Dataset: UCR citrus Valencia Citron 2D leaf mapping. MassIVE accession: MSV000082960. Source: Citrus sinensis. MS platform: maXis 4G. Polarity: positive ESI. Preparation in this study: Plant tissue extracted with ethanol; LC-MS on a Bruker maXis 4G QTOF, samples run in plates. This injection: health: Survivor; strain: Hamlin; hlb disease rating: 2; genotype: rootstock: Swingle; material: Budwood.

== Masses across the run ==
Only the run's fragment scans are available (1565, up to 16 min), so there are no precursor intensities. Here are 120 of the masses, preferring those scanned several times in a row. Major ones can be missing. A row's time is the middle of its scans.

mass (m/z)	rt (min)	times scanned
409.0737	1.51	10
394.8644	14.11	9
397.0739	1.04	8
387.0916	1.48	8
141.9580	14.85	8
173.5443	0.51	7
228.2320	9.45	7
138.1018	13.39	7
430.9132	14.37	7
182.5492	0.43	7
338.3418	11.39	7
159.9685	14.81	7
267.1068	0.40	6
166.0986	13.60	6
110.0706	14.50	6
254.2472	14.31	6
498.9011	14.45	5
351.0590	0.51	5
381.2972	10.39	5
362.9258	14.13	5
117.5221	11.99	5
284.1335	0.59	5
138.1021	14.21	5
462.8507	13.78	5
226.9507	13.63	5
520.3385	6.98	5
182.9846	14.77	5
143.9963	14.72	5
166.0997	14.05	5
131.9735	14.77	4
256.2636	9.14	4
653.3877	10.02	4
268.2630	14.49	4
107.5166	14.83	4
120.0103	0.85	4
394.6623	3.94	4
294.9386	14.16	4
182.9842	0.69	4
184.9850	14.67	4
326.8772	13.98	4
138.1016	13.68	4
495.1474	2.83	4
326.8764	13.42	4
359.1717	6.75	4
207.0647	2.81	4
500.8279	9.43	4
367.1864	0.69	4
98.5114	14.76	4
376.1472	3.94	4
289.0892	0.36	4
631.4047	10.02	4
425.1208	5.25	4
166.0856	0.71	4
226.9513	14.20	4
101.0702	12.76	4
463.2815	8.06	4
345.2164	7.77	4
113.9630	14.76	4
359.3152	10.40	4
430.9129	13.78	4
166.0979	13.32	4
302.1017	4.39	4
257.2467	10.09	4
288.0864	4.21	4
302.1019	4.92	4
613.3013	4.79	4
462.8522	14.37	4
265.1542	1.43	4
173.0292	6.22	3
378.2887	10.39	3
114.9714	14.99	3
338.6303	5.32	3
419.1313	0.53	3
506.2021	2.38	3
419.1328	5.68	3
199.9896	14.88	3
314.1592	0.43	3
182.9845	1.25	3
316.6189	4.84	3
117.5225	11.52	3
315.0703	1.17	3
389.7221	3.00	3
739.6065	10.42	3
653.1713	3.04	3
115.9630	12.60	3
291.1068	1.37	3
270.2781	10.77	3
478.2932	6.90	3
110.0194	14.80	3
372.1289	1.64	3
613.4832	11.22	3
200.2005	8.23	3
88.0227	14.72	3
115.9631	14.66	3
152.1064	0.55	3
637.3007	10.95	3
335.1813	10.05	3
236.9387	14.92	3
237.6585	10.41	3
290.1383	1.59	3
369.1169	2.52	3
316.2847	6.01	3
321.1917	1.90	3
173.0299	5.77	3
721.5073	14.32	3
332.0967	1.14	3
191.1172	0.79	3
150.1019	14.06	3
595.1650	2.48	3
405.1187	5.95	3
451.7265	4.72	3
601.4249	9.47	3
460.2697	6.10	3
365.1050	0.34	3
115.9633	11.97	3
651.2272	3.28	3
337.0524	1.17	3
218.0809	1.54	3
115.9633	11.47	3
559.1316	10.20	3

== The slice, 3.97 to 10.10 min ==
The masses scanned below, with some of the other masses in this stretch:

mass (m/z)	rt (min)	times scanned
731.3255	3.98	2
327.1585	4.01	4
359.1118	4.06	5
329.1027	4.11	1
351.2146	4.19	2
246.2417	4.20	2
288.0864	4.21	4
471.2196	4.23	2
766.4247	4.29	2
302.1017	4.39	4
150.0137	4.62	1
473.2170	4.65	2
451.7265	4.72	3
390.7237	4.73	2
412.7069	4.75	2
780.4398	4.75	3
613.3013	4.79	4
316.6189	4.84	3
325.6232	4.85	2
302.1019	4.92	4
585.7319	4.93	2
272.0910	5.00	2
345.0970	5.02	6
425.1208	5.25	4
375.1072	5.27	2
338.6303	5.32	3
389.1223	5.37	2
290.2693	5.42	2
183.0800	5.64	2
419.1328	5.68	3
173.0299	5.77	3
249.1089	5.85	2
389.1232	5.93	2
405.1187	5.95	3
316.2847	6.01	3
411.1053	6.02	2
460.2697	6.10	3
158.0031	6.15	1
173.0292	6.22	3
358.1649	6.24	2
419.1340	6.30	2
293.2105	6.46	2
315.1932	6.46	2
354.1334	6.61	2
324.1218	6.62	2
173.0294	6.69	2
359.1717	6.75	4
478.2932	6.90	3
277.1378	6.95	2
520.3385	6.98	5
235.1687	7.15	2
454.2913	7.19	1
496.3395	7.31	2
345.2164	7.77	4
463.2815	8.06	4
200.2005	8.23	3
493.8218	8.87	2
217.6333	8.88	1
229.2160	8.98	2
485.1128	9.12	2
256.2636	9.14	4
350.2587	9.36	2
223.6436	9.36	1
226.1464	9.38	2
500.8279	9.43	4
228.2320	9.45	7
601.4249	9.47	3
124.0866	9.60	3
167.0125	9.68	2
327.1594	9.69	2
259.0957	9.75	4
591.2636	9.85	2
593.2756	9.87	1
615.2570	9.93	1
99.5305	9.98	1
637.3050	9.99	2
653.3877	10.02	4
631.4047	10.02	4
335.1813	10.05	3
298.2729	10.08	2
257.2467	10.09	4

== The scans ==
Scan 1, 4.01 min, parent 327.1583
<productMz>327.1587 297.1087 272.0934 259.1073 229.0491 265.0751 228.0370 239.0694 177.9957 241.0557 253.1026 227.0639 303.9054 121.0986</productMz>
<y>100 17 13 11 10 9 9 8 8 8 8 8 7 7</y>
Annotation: Best ion formula, uncertain: C20H23O4+.

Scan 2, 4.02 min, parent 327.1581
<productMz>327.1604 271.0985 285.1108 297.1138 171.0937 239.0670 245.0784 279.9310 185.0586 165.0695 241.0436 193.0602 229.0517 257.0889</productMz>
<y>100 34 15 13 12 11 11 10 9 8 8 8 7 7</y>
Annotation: Ion C20H23O4+, likely [M+H]+ of C20H22O4; structure open.

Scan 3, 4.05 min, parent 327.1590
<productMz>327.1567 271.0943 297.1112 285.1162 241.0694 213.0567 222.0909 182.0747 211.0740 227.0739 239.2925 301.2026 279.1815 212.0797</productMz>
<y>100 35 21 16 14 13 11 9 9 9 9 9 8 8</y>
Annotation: Best ion formula, uncertain: C20H23O4+.

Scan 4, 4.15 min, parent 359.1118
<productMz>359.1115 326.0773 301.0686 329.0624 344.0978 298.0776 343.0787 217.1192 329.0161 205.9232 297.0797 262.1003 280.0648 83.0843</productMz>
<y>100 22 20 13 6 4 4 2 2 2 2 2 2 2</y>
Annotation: Ion C19H19O7+, likely [M+H]+ of C19H18O7; structure open. Confidence 0.87. Class: Flavonoids.
Assigned peaks: 83.0843: C6H11+; 301.0686: C16H13O6+ (loss of C3H6O); 329.0624: C17H13O7+ (loss of C2H6); 343.0787: C18H15O7+ (loss of CH4); 359.1115: C19H19O7+ (precursor)

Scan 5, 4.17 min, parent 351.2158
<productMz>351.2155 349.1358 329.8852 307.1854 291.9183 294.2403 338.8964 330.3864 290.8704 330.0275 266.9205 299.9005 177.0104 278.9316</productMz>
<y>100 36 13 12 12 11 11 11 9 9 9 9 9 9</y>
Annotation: Best ion formula, uncertain: C18H32NaO5+. This ion alone may not settle the call.

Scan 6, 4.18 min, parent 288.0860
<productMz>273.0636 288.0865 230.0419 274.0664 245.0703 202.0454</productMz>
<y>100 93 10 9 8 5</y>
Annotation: Ion C15H14NO5+, likely [M+H]+ of C15H13NO5; structure open. This scan alone may not settle the call. Confidence 0.77.

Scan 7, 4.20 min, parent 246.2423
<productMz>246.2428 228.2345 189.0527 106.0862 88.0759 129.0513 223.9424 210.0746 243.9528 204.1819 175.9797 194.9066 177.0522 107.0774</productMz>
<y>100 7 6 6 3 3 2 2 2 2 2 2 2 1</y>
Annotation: Best ion formula, uncertain: C14H32NO2+.

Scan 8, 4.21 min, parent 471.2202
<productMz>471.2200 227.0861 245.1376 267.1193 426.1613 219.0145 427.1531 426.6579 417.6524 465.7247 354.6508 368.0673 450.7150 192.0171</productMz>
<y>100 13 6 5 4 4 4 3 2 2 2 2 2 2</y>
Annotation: Best ion formula, uncertain: C21H36NaO10+. This scan alone may not settle the call.

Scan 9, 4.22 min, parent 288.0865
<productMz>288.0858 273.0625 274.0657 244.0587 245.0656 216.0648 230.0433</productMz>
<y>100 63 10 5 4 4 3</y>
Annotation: Ion C15H14NO5+, likely [M+H]+ of C15H13NO5; structure open. This scan alone may not settle the call. Confidence 0.86.
Assigned peaks: 216.0648: C12H10NO3+ (loss of C3H4O2); 230.0433: C12H8NO4+ (loss of C3H6O); 244.0587: C13H10NO4+ (loss of C2H4O); 288.0858: C15H14NO5+ (precursor)

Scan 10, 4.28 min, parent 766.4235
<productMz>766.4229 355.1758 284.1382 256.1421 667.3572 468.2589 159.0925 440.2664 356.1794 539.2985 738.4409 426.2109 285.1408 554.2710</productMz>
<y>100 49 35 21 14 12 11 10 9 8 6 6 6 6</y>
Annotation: Ion C38H56N9O8+, likely [M+H]+ of C38H55N9O8; structure open. Confidence 0.95.
Assigned peaks: 159.0925: C10H11N2+; 667.3572: C33H47N8O7+ (loss of C5H9NO); 766.4229: C38H56N9O8+ (precursor)

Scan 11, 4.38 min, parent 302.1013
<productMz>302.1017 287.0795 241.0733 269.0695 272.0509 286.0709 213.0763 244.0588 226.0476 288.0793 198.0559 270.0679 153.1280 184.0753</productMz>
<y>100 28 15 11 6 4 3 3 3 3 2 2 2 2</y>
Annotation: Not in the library, but it fragments like 2-hydroxy-1,3-dimethoxy-10-methylacridin-9-one (COc1cc2c(c(OC)c1O)c(=O)c1ccccc1n2C) offset by +15.9949 = +O. Likely C16H15NO5, observed as [M+H]+. The scaffold is a hypothesis.
Assigned peaks: 184.0753: C12H10NO+ (loss of C4H6O4); 198.0559: C12H8NO2+ (loss of C4H8O3); 213.0763: C10H13O5+ (loss of C6H3N); 226.0476: C13H8NO3+ (loss of C3H8O2); 244.0588: C13H10NO4+ (loss of C3H6O); 286.0709: C15H12NO5+ (loss of CH4); 302.1017: C16H16NO5+ (precursor)

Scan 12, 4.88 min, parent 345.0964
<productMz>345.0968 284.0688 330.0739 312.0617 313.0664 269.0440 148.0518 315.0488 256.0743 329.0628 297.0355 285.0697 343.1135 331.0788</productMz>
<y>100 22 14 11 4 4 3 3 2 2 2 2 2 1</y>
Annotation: Ion C18H17O7+, likely [M+H]+ of C18H16O7; structure open. Confidence 0.97. Class: Flavonoids.
Assigned peaks: 269.0440: C15H9O5+ (loss of C3H8O2); 315.0488: C16H11O7+ (loss of C2H6); 329.0628: C17H13O7+ (loss of CH4); 345.0968: C18H17O7+ (precursor)
Ranked candidates for C18H16O7 [M+H]+: Cirsilineol, COc1cc(-c2cc(=O)c3c(O)c(OC)c(OC)cc3o2)ccc1O 0.50; Eupatorin, COc1ccc(-c2cc(=O)c3c(O)c(OC)c(OC)cc3o2)cc1O 0.31; not listed 0.19

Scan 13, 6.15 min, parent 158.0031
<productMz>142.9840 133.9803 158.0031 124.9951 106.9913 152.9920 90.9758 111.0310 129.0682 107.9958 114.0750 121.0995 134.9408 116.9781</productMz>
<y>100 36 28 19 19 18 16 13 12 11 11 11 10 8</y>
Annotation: Reads as inorganic or metal-containing ion. Confidence 0.80.

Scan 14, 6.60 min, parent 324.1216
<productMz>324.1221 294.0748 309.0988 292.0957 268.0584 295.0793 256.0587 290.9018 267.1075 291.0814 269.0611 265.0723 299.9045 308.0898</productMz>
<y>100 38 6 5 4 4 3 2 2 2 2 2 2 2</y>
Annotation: Ion formula C19H18NO4+; adduct and structure open. Confidence 1.00.
Assigned peaks: 256.0587: C14H10NO4+ (loss of C5H8); 268.0584: C15H10NO4+ (loss of C4H8); 292.0957: C18H14NO3+ (loss of CH4O); 294.0748: C17H12NO4+ (loss of C2H6); 308.0898: C18H14NO4+ (loss of CH4); 324.1221: C19H18NO4+ (precursor)

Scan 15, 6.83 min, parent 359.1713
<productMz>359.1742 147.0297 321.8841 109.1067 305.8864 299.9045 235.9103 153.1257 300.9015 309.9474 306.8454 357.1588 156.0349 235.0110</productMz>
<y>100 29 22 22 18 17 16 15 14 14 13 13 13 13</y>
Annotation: Not annotated.

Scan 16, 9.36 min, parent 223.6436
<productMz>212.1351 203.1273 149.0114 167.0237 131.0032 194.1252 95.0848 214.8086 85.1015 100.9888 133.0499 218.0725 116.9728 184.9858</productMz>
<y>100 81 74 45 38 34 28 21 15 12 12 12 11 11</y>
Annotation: Unknown.

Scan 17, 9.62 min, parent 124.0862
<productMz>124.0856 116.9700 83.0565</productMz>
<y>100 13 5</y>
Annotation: Ion formula C6H10N3+; adduct and structure open. This scan alone may not settle the call.

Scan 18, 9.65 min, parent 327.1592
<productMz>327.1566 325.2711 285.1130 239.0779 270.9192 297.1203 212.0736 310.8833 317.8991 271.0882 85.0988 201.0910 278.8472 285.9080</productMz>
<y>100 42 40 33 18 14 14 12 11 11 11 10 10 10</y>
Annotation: Best ion formula, uncertain: C20H23O4+. This scan alone may not settle the call. Some main peaks are unassigned, so the spectrum may be mixed.

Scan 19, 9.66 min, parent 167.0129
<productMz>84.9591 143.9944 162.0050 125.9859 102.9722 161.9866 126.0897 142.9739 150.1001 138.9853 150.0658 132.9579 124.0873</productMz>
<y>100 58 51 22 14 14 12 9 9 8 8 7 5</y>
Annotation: Reads as inorganic or metal-containing ion. Confidence 0.80.

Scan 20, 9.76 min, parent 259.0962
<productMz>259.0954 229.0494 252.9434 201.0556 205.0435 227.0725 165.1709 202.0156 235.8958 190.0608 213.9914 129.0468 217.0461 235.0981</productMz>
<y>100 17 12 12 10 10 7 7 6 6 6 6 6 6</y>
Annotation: Best ion formula, uncertain: C15H15O4+.

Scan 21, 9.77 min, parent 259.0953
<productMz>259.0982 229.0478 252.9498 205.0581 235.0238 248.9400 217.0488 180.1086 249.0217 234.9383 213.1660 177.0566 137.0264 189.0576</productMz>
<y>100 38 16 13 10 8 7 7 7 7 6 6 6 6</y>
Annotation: Ion formula C15H15O4+; adduct and structure open. This scan alone may not settle the call.

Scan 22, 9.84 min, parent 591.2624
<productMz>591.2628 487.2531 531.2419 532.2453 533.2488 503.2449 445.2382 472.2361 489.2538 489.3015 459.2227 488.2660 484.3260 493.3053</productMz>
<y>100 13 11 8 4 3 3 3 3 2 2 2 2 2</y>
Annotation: Neutral losses: C2H4O2 to 531.2419, C5H8O4 to 459.2227.

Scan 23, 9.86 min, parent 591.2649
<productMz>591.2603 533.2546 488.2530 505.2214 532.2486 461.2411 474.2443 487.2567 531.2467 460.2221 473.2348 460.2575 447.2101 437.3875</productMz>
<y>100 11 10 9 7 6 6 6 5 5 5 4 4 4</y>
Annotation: Neutral losses: C2H4O2 to 531.2467.

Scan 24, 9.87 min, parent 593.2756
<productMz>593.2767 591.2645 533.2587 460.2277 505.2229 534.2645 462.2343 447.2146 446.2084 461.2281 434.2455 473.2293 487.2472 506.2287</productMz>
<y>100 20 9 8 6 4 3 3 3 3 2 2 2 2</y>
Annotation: Best ion formula, uncertain: C35H37N4O5+. Confidence 0.84.
Assigned peaks: 460.2277: C32H30NO2+ (loss of C3H7N3O3); 462.2343: C27H32N3O4+ (loss of C8H5NO); 505.2229: C31H29N4O3+ (loss of C4H8O2); 533.2587: C33H33N4O3+ (loss of C2H4O2); 593.2767: C35H37N4O5+ (precursor)

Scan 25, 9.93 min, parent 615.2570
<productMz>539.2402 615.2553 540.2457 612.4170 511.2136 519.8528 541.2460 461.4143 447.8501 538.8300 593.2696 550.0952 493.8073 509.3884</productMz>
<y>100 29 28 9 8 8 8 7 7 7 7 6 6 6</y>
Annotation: Best ion formula, uncertain: C35H36N4NaO5+. This ion alone may not settle the call. Confidence 0.79.

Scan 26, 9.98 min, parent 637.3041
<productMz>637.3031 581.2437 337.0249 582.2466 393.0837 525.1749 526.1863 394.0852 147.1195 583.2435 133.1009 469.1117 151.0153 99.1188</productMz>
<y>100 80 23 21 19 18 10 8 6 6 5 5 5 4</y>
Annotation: Best ion formula, uncertain: C23H46N6NaO13+. This scan alone may not settle the call. Confidence 0.72.
Assigned peaks: 133.1009: C10H13+; 469.1117: C11H22N6NaO13+ (loss of C12H24); 525.1749: C15H30N6NaO13+ (loss of C8H16); 581.2437: C19H38N6NaO13+ (loss of C4H8); 637.3031: C23H46N6NaO13+ (precursor)

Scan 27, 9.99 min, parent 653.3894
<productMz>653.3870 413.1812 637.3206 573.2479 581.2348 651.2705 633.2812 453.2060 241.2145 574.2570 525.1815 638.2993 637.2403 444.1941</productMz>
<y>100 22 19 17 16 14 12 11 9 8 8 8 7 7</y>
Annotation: Ion formula C33H58NaO11+; adduct and structure open. This scan alone may not settle the call.

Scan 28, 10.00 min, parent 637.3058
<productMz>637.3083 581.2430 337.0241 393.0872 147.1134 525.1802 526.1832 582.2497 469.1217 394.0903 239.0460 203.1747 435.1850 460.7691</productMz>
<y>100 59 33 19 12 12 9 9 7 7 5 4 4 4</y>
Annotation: Neutral losses: C4H8 to 581.2430. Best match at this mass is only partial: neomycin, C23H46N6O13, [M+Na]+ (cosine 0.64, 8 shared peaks).

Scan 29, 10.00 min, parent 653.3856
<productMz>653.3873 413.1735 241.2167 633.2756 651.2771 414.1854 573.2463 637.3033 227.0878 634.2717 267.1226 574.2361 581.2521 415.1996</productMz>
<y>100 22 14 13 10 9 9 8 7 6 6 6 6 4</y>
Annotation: Ion formula C33H58NaO11+; adduct and structure open. This scan alone may not settle the call.

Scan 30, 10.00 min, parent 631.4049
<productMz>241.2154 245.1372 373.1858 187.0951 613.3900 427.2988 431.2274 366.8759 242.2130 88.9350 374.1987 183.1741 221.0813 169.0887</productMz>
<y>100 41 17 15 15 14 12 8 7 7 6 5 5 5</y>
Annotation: Ion C33H59O11+, likely [M+H]+ of C33H58O11; structure open. This ion alone may not settle the call. Confidence 0.84.
Assigned peaks: 183.1741: C12H23O+; 187.0951: C9H15O4+; 221.0813: C12H13O4+; 241.2154: C15H29O2+; 245.1372: C12H21O5+; 373.1858: C18H29O8+; 431.2274: C21H35O9+; 613.3900: C33H57O10+ (loss of H2O)

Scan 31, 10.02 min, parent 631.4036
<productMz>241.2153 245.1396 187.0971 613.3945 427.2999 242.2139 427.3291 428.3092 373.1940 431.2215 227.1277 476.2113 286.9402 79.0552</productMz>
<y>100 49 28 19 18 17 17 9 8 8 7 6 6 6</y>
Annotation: Ion C33H59O11+, likely [M+H]+ of C33H58O11; structure open. This ion alone may not settle the call. Confidence 0.85.
Assigned peaks: 79.0552: C6H7+; 187.0971: C9H15O4+; 227.1277: C12H19O4+; 241.2153: C15H29O2+; 245.1396: C12H21O5+; 613.3945: C33H57O10+ (loss of H2O)

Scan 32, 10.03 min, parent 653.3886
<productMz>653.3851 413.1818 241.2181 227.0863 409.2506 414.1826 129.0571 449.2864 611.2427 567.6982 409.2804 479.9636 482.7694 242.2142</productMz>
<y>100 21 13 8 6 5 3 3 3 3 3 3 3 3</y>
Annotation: Elutes with scan 30, and together they fit one molecule, C33H58O11, as [M+H]+ there and [M+Na]+ here. That would make the ion C33H58NaO11+.
Assigned peaks: 227.0863: C18H11+; 241.2181: C15H29O2+; 409.2804: C20H41O8+; 413.1818: C20H29O9+; 653.3851: C33H58NaO11+ (precursor)

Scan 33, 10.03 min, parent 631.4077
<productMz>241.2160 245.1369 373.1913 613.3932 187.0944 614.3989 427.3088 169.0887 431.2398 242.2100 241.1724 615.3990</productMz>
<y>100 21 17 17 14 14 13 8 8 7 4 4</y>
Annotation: Ion C33H59O11+, likely [M+H]+ of C33H58O11; structure open. This ion alone may not settle the call. Confidence 0.82.
Assigned peaks: 241.2160: C15H29O2+; 245.1369: C12H21O5+; 427.3088: C24H43O6+; 613.3932: C33H57O10+ (loss of H2O)

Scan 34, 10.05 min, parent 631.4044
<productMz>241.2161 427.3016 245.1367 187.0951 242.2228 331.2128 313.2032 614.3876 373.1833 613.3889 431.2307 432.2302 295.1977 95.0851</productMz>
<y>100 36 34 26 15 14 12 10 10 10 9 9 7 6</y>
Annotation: Ion C33H59O11+, likely [M+H]+ of C33H58O11; structure open. This ion alone may not settle the call. Confidence 0.85.
Assigned peaks: 95.0851: C7H11+; 187.0951: C9H15O4+; 241.2161: C15H29O2+; 245.1367: C12H21O5+; 313.2032: C17H29O5+; 331.2128: C17H31O6+; 373.1833: C18H29O8+; 427.3016: C24H43O6+; 431.2307: C21H35O9+; 613.3889: C33H57O10+ (loss of H2O)

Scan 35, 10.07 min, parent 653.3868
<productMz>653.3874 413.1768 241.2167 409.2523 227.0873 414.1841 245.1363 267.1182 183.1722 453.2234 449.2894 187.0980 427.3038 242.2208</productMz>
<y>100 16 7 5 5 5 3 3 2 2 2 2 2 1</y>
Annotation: Appears at about the same time as scan 30, and the two masses fit one molecule, C33H58O11, as [M+H]+ there and [M+Na]+ here. So this ion is probably C33H58NaO11+.
Assigned peaks: 187.0980: C9H15O4+; 241.2167: C15H29O2+; 409.2523: C21H38NaO6+; 653.3874: C33H58NaO11+ (precursor)

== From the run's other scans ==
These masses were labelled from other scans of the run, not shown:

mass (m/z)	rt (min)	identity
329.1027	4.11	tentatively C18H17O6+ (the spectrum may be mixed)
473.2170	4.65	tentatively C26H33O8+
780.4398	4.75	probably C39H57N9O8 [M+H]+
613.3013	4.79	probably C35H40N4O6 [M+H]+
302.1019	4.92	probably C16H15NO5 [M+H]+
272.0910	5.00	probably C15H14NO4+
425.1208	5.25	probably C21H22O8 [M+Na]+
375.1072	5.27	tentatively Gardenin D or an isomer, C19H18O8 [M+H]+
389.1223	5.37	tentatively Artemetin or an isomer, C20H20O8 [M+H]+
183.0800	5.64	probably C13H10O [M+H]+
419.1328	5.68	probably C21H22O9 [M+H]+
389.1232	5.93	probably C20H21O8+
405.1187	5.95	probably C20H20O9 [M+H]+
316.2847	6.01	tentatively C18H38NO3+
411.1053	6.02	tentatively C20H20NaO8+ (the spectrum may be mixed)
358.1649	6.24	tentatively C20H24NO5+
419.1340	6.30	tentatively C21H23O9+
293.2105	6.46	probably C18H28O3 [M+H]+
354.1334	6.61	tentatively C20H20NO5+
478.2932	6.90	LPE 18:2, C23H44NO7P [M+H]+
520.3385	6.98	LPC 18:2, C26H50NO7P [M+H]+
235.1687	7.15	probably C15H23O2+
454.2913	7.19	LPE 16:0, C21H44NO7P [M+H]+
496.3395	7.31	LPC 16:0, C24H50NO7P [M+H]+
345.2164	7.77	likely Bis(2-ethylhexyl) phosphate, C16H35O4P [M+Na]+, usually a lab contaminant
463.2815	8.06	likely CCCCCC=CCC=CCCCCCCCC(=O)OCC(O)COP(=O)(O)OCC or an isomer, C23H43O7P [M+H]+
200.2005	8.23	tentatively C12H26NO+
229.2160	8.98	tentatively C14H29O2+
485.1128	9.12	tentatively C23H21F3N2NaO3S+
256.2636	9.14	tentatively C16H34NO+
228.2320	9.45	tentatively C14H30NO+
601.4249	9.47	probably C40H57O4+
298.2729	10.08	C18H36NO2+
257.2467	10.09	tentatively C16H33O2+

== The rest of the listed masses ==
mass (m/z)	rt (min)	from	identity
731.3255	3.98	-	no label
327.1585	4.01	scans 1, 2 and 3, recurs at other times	probably C20H22O4 [M+H]+ (perhaps background, or a peak's tail)
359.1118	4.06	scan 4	probably C19H18O7 [M+H]+
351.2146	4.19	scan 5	tentatively C18H32NaO5+
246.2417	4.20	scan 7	tentatively C14H32NO2+
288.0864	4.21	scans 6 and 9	probably C15H13NO5 [M+H]+
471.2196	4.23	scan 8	tentatively C21H36NaO10+
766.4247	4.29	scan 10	probably C38H55N9O8 [M+H]+
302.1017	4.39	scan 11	probably C16H15NO5 [M+H]+
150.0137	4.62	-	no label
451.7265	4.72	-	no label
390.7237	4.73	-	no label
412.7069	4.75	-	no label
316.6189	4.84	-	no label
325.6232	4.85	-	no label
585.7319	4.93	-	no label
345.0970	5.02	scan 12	probably C18H16O7 [M+H]+
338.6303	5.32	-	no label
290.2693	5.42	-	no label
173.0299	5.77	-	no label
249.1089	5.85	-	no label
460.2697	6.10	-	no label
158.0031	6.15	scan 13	probably an inorganic or metal-containing ion
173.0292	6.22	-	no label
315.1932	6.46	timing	probably [M+Na]+ of the molecule that gives 293.2105 (C18H28O3)
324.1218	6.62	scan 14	C19H18NO4+
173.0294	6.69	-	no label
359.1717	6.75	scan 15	no label
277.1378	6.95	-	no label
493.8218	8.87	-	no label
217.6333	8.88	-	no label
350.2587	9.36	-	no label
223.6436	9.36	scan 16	no label
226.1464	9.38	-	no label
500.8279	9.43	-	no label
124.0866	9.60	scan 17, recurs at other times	probably C6H10N3+ (perhaps background, or a peak's tail)
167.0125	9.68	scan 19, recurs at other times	probably an inorganic or metal-containing ion (perhaps background, or a peak's tail)
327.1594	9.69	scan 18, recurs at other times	tentatively C20H23O4+ (the spectrum may be mixed) (perhaps background, or a peak's tail)
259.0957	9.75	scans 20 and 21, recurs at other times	tentatively C15H15O4+ (perhaps background, or a peak's tail)
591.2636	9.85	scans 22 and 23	no label
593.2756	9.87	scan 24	tentatively C35H37N4O5+
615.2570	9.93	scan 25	tentatively C35H36N4NaO5+
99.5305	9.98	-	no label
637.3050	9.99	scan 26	tentatively C23H46N6NaO13+
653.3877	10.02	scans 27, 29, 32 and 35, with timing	probably [M+Na]+ of the molecule that gives 631.4047 (C33H58O11)
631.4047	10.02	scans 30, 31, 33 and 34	probably C33H58O11 [M+H]+
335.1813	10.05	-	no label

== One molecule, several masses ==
- At 6.46 min, 2 masses probably come from one molecule, C18H28O3: 293.2105 [M+H]+ and 315.1932 [M+Na]+.
- At 10.02 min, 2 masses probably come from one molecule, C33H58O11: 631.4047 [M+H]+ and 653.3877 [M+Na]+.